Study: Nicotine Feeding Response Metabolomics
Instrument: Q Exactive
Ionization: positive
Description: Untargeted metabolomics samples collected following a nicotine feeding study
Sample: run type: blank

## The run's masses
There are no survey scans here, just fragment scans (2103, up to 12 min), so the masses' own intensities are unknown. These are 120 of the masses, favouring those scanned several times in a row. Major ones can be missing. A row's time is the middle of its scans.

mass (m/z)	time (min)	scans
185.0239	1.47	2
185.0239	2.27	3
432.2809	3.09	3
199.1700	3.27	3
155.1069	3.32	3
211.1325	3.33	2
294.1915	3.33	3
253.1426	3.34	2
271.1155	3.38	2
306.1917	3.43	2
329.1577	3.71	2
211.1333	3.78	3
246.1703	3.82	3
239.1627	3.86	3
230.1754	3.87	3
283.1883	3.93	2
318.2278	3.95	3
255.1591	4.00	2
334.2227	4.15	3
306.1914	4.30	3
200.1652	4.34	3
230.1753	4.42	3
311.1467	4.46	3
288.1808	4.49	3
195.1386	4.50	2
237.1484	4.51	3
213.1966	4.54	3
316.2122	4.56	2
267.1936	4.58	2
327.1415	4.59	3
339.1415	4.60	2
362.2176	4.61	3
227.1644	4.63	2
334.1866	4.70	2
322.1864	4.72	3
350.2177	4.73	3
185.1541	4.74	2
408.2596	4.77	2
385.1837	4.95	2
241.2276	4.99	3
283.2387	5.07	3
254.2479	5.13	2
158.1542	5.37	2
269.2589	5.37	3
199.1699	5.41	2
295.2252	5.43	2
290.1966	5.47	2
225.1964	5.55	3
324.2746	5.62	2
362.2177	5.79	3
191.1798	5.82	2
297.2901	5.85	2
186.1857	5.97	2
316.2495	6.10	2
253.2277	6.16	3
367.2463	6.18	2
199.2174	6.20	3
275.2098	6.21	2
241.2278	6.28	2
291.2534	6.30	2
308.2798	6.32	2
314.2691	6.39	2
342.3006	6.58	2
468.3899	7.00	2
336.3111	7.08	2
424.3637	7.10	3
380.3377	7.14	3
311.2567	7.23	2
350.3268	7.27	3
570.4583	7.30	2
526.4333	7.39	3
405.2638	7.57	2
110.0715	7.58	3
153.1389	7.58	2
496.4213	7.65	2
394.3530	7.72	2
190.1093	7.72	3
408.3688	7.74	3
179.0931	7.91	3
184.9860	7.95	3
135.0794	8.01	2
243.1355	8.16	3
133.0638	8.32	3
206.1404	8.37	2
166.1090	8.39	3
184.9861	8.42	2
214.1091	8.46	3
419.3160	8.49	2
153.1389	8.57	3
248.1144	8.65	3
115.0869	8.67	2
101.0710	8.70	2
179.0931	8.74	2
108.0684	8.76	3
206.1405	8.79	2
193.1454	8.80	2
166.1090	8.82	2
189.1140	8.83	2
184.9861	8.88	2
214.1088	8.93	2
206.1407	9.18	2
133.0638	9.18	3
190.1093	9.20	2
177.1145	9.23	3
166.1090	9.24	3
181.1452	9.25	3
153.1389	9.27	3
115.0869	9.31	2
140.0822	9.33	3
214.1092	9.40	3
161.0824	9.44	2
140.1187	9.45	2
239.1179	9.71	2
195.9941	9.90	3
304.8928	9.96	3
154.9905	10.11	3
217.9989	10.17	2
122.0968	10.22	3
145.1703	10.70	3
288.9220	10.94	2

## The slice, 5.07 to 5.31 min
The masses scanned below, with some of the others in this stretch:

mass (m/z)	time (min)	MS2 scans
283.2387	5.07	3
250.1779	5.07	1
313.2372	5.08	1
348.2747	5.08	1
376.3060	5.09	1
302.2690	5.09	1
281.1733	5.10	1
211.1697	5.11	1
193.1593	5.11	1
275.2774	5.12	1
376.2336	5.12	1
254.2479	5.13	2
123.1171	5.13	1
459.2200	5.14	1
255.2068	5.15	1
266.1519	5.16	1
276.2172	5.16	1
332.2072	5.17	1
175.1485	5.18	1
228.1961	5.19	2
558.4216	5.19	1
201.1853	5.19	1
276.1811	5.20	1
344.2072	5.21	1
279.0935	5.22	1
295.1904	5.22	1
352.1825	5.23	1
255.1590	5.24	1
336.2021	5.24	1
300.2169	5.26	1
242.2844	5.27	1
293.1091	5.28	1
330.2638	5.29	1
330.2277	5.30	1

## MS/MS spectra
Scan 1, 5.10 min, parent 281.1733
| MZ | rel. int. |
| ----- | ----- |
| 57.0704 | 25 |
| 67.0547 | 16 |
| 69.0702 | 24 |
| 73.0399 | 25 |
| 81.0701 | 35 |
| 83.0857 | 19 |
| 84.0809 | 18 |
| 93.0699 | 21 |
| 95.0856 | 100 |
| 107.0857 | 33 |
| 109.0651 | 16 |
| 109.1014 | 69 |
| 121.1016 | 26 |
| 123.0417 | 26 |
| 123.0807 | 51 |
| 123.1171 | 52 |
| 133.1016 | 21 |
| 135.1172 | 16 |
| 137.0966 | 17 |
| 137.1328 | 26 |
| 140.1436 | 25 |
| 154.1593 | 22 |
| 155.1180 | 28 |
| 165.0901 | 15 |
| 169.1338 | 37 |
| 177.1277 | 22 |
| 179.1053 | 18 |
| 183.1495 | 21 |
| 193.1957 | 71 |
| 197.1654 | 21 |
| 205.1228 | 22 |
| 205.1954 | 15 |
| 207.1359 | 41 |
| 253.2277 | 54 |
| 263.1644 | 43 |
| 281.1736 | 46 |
By mass alone: 140.1436 C9H18N+, 137.1328 C10H17+, 137.0966 C9H13O+, 135.1172 C10H15+, 133.1016 C10H13+, 123.1171 C9H15+, 123.0807 C8H11O+, 121.1016 C9H13+, 109.1014 C8H13+, 109.0651 C7H9O+, 107.0857 C8H11+, 95.0856 C7H11+, 93.0699 C7H9+, 84.0809 C5H10N+, 83.0857 C6H11+, 81.0701 C6H9+, 73.0399 C2H5N2O+, 69.0702 C5H9+, 67.0547 C5H7+, 57.0704 C4H9+. No confident formula. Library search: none.

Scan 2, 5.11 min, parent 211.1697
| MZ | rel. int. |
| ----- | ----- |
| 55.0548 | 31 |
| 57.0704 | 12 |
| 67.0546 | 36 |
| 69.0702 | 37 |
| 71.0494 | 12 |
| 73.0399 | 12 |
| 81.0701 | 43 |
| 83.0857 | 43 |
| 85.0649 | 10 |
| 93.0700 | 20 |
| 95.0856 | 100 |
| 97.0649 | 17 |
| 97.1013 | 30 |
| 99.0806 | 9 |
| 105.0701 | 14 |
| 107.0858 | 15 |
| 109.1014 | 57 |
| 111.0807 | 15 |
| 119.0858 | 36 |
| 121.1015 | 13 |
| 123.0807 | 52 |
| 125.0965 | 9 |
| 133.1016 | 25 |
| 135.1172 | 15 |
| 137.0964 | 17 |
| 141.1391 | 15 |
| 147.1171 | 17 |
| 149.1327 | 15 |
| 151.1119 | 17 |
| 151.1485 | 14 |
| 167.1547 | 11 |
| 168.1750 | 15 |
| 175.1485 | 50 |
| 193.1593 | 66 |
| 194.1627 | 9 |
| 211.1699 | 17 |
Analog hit: 12-Hydroxy lauric acid | O=C(O)CCCCCCCCCCCO | [M+H-H2O]+ | delta +12.0000 | +C. Ion formula C13H23O2+. The scaffold is a hypothesis.
Peak formulas, by exact mass:
- 55.0548 C4H7+
- 57.0704 C4H9+
- 67.0546 C5H7+
- 69.0702 C5H9+
- 71.0494 C4H7O+
- 81.0701 C6H9+
- 83.0857 C6H11+
- 85.0649 C5H9O+
- 93.0700 C7H9+
- 95.0856 C7H11+
- 97.0649 C6H9O+
- 97.1013 C7H13+
- 99.0806 C6H11O+
- 105.0701 C8H9+
- 107.0858 C8H11+
- 109.1014 C8H13+
- 111.0807 C7H11O+
- 121.1015 C9H13+
- 123.0807 C8H11O+
- 125.0965 C8H13O+
- 133.1016 C10H13+
- 135.1172 C10H15+
- 137.0964 C9H13O+
- 147.1171 C11H15+
- 149.1327 C11H17+
- 151.1119 C10H15O+
- 151.1485 C11H19+
- 175.1485 C13H19+
- 193.1593 C13H21O+
- 211.1699 C13H23O2+ precursor

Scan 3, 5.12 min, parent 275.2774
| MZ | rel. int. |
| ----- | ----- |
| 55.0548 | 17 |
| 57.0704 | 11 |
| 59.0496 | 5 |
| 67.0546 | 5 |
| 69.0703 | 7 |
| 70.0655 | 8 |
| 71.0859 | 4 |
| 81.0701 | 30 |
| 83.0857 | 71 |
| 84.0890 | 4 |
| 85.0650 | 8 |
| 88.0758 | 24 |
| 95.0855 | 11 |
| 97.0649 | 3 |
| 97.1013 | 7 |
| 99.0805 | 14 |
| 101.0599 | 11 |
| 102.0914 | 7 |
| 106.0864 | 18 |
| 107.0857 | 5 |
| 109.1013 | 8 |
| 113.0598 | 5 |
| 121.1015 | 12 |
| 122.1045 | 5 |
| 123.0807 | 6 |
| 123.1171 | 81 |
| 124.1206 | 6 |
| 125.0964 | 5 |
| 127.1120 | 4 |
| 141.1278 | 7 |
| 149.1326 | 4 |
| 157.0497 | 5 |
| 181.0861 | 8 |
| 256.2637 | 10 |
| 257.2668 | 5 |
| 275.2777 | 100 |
By mass alone: 71.0859 C5H11+, 70.0655 C4H8N+, 69.0703 C5H9+, 67.0546 C5H7+, 59.0496 C3H7O+, 57.0704 C4H9+, 55.0548 C4H7+. No confident formula. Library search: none.

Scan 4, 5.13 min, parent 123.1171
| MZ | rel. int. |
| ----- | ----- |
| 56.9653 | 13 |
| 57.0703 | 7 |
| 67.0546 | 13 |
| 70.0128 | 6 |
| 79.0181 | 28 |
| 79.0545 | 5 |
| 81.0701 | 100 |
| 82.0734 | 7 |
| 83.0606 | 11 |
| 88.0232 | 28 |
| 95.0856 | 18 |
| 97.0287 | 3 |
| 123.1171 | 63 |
Ion formula C9H15+; adduct and structure open. Confidence 1.00.
Peak formulas, by exact mass:
- 57.0703 C4H9+
- 67.0546 C5H7+
- 79.0545 C6H7+
- 81.0701 C6H9+
- 95.0856 C7H11+
- 123.1171 C9H15+ precursor

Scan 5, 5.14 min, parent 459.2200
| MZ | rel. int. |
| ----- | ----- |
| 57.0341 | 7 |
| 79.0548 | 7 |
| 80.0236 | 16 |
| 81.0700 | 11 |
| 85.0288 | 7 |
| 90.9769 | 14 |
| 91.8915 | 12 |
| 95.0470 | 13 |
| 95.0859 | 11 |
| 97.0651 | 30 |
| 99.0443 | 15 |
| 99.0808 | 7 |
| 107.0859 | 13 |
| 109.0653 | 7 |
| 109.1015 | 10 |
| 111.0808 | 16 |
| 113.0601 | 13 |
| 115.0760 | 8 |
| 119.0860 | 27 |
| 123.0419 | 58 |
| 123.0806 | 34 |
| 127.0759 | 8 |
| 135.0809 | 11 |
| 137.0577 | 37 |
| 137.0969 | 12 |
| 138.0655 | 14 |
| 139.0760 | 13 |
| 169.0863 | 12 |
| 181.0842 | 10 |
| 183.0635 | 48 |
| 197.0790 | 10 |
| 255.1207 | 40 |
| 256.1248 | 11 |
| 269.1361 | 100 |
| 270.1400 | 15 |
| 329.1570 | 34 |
By mass alone: 139.0760 C8H11O2+, 137.0969 C9H13O+, 135.0809 C9H11O+, 127.0759 C7H11O2+, 123.0806 C8H11O+, 119.0860 C9H11+, 115.0760 C6H11O2+, 113.0601 C6H9O2+, 111.0808 C7H11O+, 109.1015 C8H13+, 109.0653 C7H9O+, 107.0859 C8H11+, 99.0808 C6H11O+, 99.0443 C5H7O2+, 97.0651 C6H9O+, 95.0859 C7H11+, 85.0288 C4H5O2+, 81.0700 C6H9+, 79.0548 C6H7+, 57.0341 C3H5O+. Formula candidates: C20H36NaO10+ 0.23. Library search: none.

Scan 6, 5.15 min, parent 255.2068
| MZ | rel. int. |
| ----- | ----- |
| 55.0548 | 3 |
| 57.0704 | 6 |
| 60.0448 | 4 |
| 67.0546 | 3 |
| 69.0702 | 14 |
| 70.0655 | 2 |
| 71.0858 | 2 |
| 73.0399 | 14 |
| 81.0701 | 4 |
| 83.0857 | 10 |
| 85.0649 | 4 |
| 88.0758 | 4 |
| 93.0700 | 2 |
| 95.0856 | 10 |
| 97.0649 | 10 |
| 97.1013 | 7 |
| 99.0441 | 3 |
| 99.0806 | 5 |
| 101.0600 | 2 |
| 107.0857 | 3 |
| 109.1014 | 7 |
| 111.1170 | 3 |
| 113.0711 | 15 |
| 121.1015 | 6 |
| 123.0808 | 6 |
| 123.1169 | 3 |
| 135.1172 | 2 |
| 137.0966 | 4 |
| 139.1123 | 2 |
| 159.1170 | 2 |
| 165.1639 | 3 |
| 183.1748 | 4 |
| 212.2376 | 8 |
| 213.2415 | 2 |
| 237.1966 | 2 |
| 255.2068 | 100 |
Ion formula C14H27N2O2+; adduct and structure open. Confidence 0.91.
Peak formulas, by exact mass:
- 55.0548 C4H7+
- 57.0704 C4H9+
- 60.0448 C2H6NO+
- 67.0546 C5H7+
- 69.0702 C5H9+
- 70.0655 C4H8N+
- 71.0858 C5H11+
- 73.0399 C2H5N2O+
- 81.0701 C6H9+
- 83.0857 C6H11+
- 85.0649 C5H9O+
- 88.0758 C4H10NO+
- 93.0700 C7H9+
- 95.0856 C7H11+
- 97.0649 C6H9O+
- 97.1013 C7H13+
- 99.0441 C5H7O2+
- 99.0806 C6H11O+
- 101.0600 C5H9O2+
- 107.0857 C8H11+
- 109.1014 C8H13+
- 111.1170 C8H15+
- 113.0711 C5H9N2O+
- 121.1015 C9H13+
- 123.0808 C8H11O+
- 123.1169 C9H15+
- 135.1172 C10H15+
- 137.0966 C9H13O+
- 139.1123 C9H15O+
- 159.1170 C12H15+
- 165.1639 C12H21+
- 183.1748 C12H23O+
- 237.1966 C14H25N2O+
- 255.2068 C14H27N2O2+ precursor

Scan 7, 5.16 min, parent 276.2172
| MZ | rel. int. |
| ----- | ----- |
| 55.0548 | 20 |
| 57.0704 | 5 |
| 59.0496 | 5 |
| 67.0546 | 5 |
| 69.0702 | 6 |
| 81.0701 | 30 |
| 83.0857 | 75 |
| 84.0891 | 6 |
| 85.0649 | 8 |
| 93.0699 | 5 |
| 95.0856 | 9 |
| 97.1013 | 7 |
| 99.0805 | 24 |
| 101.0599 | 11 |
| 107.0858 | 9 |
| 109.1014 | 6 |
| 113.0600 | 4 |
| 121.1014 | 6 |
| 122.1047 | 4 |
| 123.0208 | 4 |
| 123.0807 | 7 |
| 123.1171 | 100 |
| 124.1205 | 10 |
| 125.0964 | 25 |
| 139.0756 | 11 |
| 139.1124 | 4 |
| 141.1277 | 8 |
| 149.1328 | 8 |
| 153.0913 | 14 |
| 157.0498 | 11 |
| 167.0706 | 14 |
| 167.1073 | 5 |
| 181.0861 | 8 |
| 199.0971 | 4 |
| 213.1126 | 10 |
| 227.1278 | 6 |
Likely formula C14H26O4 ([M+NH4]+, ion C14H30NO4+). Confidence 0.87.
Peak formulas, by exact mass:
- 55.0548 C4H7+
- 57.0704 C4H9+
- 59.0496 C3H7O+
- 67.0546 C5H7+
- 69.0702 C5H9+
- 81.0701 C6H9+
- 83.0857 C6H11+
- 85.0649 C5H9O+
- 93.0699 C7H9+
- 95.0856 C7H11+
- 97.1013 C7H13+
- 99.0805 C6H11O+
- 101.0599 C5H9O2+
- 107.0858 C8H11+
- 109.1014 C8H13+
- 113.0600 C6H9O2+
- 121.1014 C9H13+
- 123.0807 C8H11O+
- 123.1171 C9H15+
- 125.0964 C8H13O+
- 139.0756 C8H11O2+
- 141.1277 C9H17O+
- 149.1328 C11H17+

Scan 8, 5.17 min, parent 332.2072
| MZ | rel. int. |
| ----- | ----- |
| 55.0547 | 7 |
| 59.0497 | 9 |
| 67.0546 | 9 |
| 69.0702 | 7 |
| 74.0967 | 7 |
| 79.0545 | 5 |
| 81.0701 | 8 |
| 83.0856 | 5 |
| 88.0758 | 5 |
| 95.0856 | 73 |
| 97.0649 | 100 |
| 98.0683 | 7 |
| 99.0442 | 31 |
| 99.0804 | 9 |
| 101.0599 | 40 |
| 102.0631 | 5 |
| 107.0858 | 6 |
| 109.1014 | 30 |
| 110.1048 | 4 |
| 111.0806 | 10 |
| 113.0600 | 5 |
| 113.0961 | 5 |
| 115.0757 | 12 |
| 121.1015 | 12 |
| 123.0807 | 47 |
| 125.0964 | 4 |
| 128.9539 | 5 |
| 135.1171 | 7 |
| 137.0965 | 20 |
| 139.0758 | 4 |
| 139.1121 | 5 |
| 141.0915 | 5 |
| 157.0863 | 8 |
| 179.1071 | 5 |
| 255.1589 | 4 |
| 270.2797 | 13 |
Likely formula C16H26O6 ([M+NH4]+, ion C16H30NO6+). Confidence 0.93.
Peak formulas, by exact mass:
- 55.0547 C4H7+
- 59.0497 C3H7O+
- 67.0546 C5H7+
- 69.0702 C5H9+
- 79.0545 C6H7+
- 81.0701 C6H9+
- 83.0856 C6H11+
- 95.0856 C7H11+
- 97.0649 C6H9O+
- 99.0442 C5H7O2+
- 99.0804 C6H11O+
- 101.0599 C5H9O2+
- 107.0858 C8H11+
- 109.1014 C8H13+
- 111.0806 C7H11O+
- 113.0600 C6H9O2+
- 113.0961 C7H13O+
- 115.0757 C6H11O2+
- 121.1015 C9H13+
- 123.0807 C8H11O+
- 125.0964 C8H13O+
- 135.1171 C10H15+
- 137.0965 C9H13O+
- 139.0758 C8H11O2+
- 139.1121 C9H15O+
- 141.0915 C8H13O2+
- 157.0863 C8H13O3+
- 179.1071 C11H15O2+
- 255.1589 C14H23O4+

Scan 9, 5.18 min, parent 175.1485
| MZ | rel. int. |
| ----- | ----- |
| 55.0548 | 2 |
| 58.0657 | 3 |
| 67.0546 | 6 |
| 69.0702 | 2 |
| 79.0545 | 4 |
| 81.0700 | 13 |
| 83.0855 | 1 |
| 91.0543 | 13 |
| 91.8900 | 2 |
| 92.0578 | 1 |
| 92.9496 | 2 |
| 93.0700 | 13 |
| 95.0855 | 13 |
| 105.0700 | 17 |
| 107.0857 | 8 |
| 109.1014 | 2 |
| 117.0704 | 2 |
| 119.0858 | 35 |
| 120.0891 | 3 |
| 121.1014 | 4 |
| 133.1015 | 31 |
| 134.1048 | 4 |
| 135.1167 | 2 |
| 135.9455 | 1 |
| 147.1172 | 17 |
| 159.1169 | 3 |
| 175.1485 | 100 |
Ion formula C13H19+; adduct and structure open. Confidence 1.00.
Chance of each structure for C13H20O [M+H-H2O]+:
- 2,5,5-trimethyl-1,3,6,7-tetrahydronaphthalen-2-ol, CC1(O)CC=C2C(=CCCC2(C)C)C1, p=0.12
- CC1=CC2=CC(O)CC(C)(C)C2CC1 (in silico), p=0.03
- other, p=0.85
Peak formulas, by exact mass:
- 55.0548 C4H7+
- 67.0546 C5H7+
- 69.0702 C5H9+
- 79.0545 C6H7+
- 81.0700 C6H9+
- 91.0543 C7H7+
- 93.0700 C7H9+
- 95.0855 C7H11+
- 105.0700 C8H9+
- 107.0857 C8H11+
- 109.1014 C8H13+
- 117.0704 C9H9+
- 119.0858 C9H11+
- 121.1014 C9H13+
- 133.1015 C10H13+
- 135.1167 C10H15+
- 147.1172 C11H15+
- 159.1169 C12H15+
- 175.1485 C13H19+ precursor

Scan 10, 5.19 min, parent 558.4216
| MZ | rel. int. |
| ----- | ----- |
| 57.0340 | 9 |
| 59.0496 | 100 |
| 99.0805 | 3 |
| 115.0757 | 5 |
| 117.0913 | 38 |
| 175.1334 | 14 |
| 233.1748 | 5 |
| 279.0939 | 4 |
[M+NH4]+ of C27H56O10: PPG (9), CC(O)COC(C)COC(C)COC(C)COC(C)COC(C)COC(C)COC(C)COC(C)CO. Confidence 0.96. Likely class: Organooxygen compounds.
Chance of each structure for C27H56O10 [M+NH4]+:
- PPG (9), CC(O)COC(C)COC(C)COC(C)COC(C)COC(C)COC(C)COC(C)COC(C)CO, p=0.96
- other, p=0.04
Peak formulas, by exact mass:
- 57.0340 C3H5O+
- 59.0496 C3H7O+
- 115.0757 C6H11O2+
- 117.0913 C6H13O2+
- 175.1334 C9H19O3+
- 233.1748 C12H25O4+

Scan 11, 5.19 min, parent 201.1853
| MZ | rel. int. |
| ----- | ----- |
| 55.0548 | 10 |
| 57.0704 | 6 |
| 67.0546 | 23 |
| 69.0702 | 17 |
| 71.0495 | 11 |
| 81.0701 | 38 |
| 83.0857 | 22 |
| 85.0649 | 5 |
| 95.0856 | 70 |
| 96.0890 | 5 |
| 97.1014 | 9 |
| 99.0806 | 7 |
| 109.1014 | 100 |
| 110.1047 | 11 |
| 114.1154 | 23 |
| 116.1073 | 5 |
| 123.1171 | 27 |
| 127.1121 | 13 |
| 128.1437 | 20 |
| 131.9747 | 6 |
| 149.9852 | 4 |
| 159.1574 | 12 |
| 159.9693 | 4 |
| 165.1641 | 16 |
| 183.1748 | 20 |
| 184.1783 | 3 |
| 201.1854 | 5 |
Likely formula C12H24O2 ([M+H]+, ion C12H25O2+). Confidence 0.92.
Peak formulas, by exact mass:
- 55.0548 C4H7+
- 57.0704 C4H9+
- 67.0546 C5H7+
- 69.0702 C5H9+
- 71.0495 C4H7O+
- 81.0701 C6H9+
- 83.0857 C6H11+
- 85.0649 C5H9O+
- 95.0856 C7H11+
- 97.1014 C7H13+
- 99.0806 C6H11O+
- 109.1014 C8H13+
- 123.1171 C9H15+
- 127.1121 C8H15O+
- 165.1641 C12H21+
- 183.1748 C12H23O+
- 201.1854 C12H25O2+ precursor

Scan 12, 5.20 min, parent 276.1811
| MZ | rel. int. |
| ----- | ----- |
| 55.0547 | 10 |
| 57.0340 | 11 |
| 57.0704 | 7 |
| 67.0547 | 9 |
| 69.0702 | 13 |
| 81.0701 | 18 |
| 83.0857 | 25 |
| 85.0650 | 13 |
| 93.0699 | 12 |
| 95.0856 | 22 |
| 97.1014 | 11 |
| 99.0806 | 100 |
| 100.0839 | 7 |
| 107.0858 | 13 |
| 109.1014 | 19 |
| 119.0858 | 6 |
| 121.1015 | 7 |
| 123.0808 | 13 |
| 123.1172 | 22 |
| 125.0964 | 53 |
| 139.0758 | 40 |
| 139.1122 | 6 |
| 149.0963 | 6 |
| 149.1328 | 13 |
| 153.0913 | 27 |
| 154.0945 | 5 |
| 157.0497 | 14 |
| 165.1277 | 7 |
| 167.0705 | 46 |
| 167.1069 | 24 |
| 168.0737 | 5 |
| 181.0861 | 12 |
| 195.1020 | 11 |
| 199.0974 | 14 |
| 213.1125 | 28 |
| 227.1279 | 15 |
Likely formula C13H22O5 ([M+NH4]+, ion C13H26NO5+). Confidence 0.99.
Peak formulas, by exact mass:
- 55.0547 C4H7+
- 57.0340 C3H5O+
- 57.0704 C4H9+
- 67.0547 C5H7+
- 69.0702 C5H9+
- 81.0701 C6H9+
- 83.0857 C6H11+
- 85.0650 C5H9O+
- 93.0699 C7H9+
- 95.0856 C7H11+
- 97.1014 C7H13+
- 99.0806 C6H11O+
- 107.0858 C8H11+
- 109.1014 C8H13+
- 119.0858 C9H11+
- 121.1015 C9H13+
- 123.0808 C8H11O+
- 123.1172 C9H15+
- 125.0964 C8H13O+
- 139.0758 C8H11O2+
- 139.1122 C9H15O+
- 149.0963 C10H13O+
- 149.1328 C11H17+
- 165.1277 C11H17O+
- 167.1069 C10H15O2+
- 181.0861 C10H13O3+
- 195.1020 C11H15O3+
- 199.0974 C10H15O4+
- 213.1125 C11H17O4+
- 227.1279 C12H19O4+

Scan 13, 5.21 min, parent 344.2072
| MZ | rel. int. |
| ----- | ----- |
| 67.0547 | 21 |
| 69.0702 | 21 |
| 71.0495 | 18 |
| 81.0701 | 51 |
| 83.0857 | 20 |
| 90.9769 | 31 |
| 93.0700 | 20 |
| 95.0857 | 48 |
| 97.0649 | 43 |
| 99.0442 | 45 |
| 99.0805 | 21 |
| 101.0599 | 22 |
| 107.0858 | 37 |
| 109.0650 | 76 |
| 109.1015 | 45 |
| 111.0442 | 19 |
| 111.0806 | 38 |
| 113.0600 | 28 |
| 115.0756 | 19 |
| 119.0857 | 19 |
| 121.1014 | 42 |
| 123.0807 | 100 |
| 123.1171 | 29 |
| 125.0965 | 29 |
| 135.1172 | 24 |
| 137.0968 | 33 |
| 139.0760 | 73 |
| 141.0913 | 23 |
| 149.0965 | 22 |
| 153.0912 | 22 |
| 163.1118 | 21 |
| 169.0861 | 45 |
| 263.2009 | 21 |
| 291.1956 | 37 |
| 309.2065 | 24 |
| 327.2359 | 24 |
Likely formula C17H26O6 ([M+NH4]+, ion C17H30NO6+). Confidence 0.84.
Peak formulas, by exact mass:
- 67.0547 C5H7+
- 69.0702 C5H9+
- 71.0495 C4H7O+
- 81.0701 C6H9+
- 83.0857 C6H11+
- 93.0700 C7H9+
- 95.0857 C7H11+
- 97.0649 C6H9O+
- 99.0442 C5H7O2+
- 99.0805 C6H11O+
- 101.0599 C5H9O2+
- 107.0858 C8H11+
- 109.0650 C7H9O+
- 109.1015 C8H13+
- 111.0442 C6H7O2+
- 111.0806 C7H11O+
- 113.0600 C6H9O2+
- 115.0756 C6H11O2+
- 119.0857 C9H11+
- 121.1014 C9H13+
- 123.0807 C8H11O+
- 123.1171 C9H15+
- 125.0965 C8H13O+
- 135.1172 C10H15+
- 137.0968 C9H13O+
- 139.0760 C8H11O2+
- 141.0913 C8H13O2+
- 149.0965 C10H13O+
- 153.0912 C9H13O2+
- 163.1118 C11H15O+
- 169.0861 C9H13O3+

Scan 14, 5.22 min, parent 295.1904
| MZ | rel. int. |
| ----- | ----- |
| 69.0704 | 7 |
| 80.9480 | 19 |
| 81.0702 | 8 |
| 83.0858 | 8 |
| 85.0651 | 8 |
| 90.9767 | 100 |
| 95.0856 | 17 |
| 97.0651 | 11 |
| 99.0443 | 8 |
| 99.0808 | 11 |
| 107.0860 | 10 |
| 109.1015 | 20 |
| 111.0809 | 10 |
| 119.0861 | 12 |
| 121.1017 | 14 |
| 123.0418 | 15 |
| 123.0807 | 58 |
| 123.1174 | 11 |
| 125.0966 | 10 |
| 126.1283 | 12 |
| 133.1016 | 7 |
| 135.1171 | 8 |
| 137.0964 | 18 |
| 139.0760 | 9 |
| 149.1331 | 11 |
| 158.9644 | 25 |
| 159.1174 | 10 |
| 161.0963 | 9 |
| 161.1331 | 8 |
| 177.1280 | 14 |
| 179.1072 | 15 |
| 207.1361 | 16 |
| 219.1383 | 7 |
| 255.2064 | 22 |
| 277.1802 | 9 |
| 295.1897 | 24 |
Ion formula C17H27O4+; adduct and structure open. Confidence 0.99.
Peak formulas, by exact mass:
- 69.0704 C5H9+
- 81.0702 C6H9+
- 83.0858 C6H11+
- 85.0651 C5H9O+
- 95.0856 C7H11+
- 97.0651 C6H9O+
- 99.0443 C5H7O2+
- 99.0808 C6H11O+
- 107.0860 C8H11+
- 109.1015 C8H13+
- 111.0809 C7H11O+
- 119.0861 C9H11+
- 121.1017 C9H13+
- 123.0807 C8H11O+
- 123.1174 C9H15+
- 125.0966 C8H13O+
- 133.1016 C10H13+
- 135.1171 C10H15+
- 137.0964 C9H13O+
- 139.0760 C8H11O2+
- 149.1331 C11H17+
- 159.1174 C12H15+
- 161.0963 C11H13O+
- 161.1331 C12H17+
- 177.1280 C12H17O+
- 179.1072 C11H15O2+
- 219.1383 C14H19O2+
- 277.1802 C17H25O3+
- 295.1897 C17H27O4+ precursor

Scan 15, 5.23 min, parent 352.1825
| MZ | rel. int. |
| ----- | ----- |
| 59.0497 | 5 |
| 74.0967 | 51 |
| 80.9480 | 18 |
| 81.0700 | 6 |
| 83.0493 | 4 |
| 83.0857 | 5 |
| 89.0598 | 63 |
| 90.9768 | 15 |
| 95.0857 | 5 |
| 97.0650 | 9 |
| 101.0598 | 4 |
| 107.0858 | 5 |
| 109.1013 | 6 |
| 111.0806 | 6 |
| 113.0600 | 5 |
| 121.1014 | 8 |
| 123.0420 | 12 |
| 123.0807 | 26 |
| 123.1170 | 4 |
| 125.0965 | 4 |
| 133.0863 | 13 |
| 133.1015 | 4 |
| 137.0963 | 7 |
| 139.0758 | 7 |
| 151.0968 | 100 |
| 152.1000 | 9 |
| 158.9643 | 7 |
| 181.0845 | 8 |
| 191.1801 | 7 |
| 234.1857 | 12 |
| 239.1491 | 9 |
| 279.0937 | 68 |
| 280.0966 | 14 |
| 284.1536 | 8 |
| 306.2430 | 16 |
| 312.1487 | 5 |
By mass alone: 151.0968 C6H15O4+, 139.0758 C8H11O2+, 137.0963 C9H13O+, 133.0863 C6H13O3+, 123.0807 C8H11O+, 121.1014 C9H13+, 111.0806 C7H11O+, 109.1013 C8H13+, 97.0650 C6H9O+, 95.0857 C7H11+, 89.0598 C4H9O2+, 81.0700 C6H9+, 74.0967 C4H12N+. No confident formula. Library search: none.

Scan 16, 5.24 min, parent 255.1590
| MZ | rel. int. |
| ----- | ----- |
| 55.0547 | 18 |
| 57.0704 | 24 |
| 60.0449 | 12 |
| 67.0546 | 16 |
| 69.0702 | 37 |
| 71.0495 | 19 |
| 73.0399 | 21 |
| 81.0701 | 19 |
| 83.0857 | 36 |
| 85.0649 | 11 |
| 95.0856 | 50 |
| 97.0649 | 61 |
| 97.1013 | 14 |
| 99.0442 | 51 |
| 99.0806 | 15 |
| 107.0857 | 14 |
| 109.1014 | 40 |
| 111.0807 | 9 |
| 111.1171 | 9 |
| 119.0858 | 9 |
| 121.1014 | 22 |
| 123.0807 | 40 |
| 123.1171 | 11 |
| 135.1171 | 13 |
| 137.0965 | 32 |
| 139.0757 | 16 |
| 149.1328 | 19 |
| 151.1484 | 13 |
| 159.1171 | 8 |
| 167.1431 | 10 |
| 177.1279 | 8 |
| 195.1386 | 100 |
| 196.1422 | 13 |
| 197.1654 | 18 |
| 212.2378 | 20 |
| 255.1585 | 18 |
Ion formula C14H23O4+; adduct and structure open. Confidence 0.90.
Peak formulas, by exact mass:
- 55.0547 C4H7+
- 57.0704 C4H9+
- 67.0546 C5H7+
- 69.0702 C5H9+
- 71.0495 C4H7O+
- 81.0701 C6H9+
- 83.0857 C6H11+
- 85.0649 C5H9O+
- 95.0856 C7H11+
- 97.0649 C6H9O+
- 97.1013 C7H13+
- 99.0442 C5H7O2+
- 99.0806 C6H11O+
- 107.0857 C8H11+
- 109.1014 C8H13+
- 111.0807 C7H11O+
- 111.1171 C8H15+
- 119.0858 C9H11+
- 121.1014 C9H13+
- 123.0807 C8H11O+
- 123.1171 C9H15+
- 135.1171 C10H15+
- 137.0965 C9H13O+
- 139.0757 C8H11O2+
- 149.1328 C11H17+
- 151.1484 C11H19+
- 159.1171 C12H15+
- 167.1431 C11H19O+
- 177.1279 C12H17O+
- 195.1386 C12H19O2+
- 255.1585 C14H23O4+ precursor

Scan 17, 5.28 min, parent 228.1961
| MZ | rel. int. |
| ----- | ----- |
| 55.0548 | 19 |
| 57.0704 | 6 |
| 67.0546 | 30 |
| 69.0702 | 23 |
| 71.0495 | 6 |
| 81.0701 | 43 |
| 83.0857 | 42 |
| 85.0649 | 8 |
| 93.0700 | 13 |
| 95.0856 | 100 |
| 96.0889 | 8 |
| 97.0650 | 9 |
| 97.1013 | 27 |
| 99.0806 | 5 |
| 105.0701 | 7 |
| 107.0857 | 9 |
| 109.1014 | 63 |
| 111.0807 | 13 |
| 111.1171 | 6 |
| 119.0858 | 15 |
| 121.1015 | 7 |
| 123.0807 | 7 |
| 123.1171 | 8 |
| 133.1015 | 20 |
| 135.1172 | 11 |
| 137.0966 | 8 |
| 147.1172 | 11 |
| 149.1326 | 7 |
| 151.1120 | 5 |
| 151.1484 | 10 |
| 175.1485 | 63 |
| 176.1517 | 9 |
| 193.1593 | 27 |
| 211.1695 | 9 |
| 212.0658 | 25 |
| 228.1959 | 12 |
Ion formula C13H26NO2+; adduct and structure open. Confidence 1.00.
Peak formulas, by exact mass:
- 55.0548 C4H7+
- 57.0704 C4H9+
- 67.0546 C5H7+
- 69.0702 C5H9+
- 71.0495 C4H7O+
- 81.0701 C6H9+
- 83.0857 C6H11+
- 85.0649 C5H9O+
- 93.0700 C7H9+
- 95.0856 C7H11+
- 97.0650 C6H9O+
- 97.1013 C7H13+
- 99.0806 C6H11O+
- 105.0701 C8H9+
- 107.0857 C8H11+
- 109.1014 C8H13+
- 111.0807 C7H11O+
- 111.1171 C8H15+
- 119.0858 C9H11+
- 121.1015 C9H13+
- 123.0807 C8H11O+
- 123.1171 C9H15+
- 133.1015 C10H13+
- 135.1172 C10H15+
- 147.1172 C11H15+
- 149.1326 C11H17+
- 151.1120 C10H15O+
- 151.1484 C11H19+
- 175.1485 C13H19+
- 193.1593 C13H21O+
- 211.1695 C13H23O2+
- 228.1959 C13H26NO2+ precursor

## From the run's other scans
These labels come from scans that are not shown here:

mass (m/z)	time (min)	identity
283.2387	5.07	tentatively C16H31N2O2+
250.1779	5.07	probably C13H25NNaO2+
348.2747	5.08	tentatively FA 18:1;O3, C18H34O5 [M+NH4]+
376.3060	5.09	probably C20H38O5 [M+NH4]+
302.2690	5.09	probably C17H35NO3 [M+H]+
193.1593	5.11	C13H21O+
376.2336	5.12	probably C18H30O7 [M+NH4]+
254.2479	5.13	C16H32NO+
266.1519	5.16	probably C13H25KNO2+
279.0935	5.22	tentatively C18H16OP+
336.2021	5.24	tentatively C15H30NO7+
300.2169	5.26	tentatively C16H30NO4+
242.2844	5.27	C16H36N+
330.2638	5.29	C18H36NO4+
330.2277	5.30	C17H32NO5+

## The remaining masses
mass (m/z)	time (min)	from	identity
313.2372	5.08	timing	probably [M+H-H2O]+ of the molecule that gives 348.2747 (tentatively FA 18:1;O3)
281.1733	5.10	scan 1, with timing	probably [M+Na]+ of the molecule that gives 276.2172 (C14H26O4)
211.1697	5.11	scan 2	C13H23O2+
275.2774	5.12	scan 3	unlabelled
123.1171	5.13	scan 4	C9H15+
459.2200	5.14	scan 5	unlabelled
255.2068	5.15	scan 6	C14H27N2O2+
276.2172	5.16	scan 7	probably C14H26O4 [M+NH4]+
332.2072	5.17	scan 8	probably C16H26O6 [M+NH4]+
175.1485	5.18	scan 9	C13H19+
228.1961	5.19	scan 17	C13H26NO2+
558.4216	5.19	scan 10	PPG (9), C27H56O10 [M+NH4]+, usually a lab contaminant
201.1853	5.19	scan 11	probably C12H24O2 [M+H]+
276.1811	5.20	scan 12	probably C13H22O5 [M+NH4]+
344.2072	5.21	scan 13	probably C17H26O6 [M+NH4]+
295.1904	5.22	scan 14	C17H27O4+
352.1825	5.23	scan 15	unlabelled
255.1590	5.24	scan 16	C14H23O4+
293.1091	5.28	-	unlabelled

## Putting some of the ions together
- At 5.08 min, 2 masses probably come from one molecule, tentatively FA 18:1;O3 (C18H34O5): 348.2747 [M+NH4]+ and 313.2372 [M+H-H2O]+.
- At 5.16 min, 2 masses probably come from one molecule, C14H26O4: 276.2172 [M+NH4]+ and 281.1733 [M+Na]+.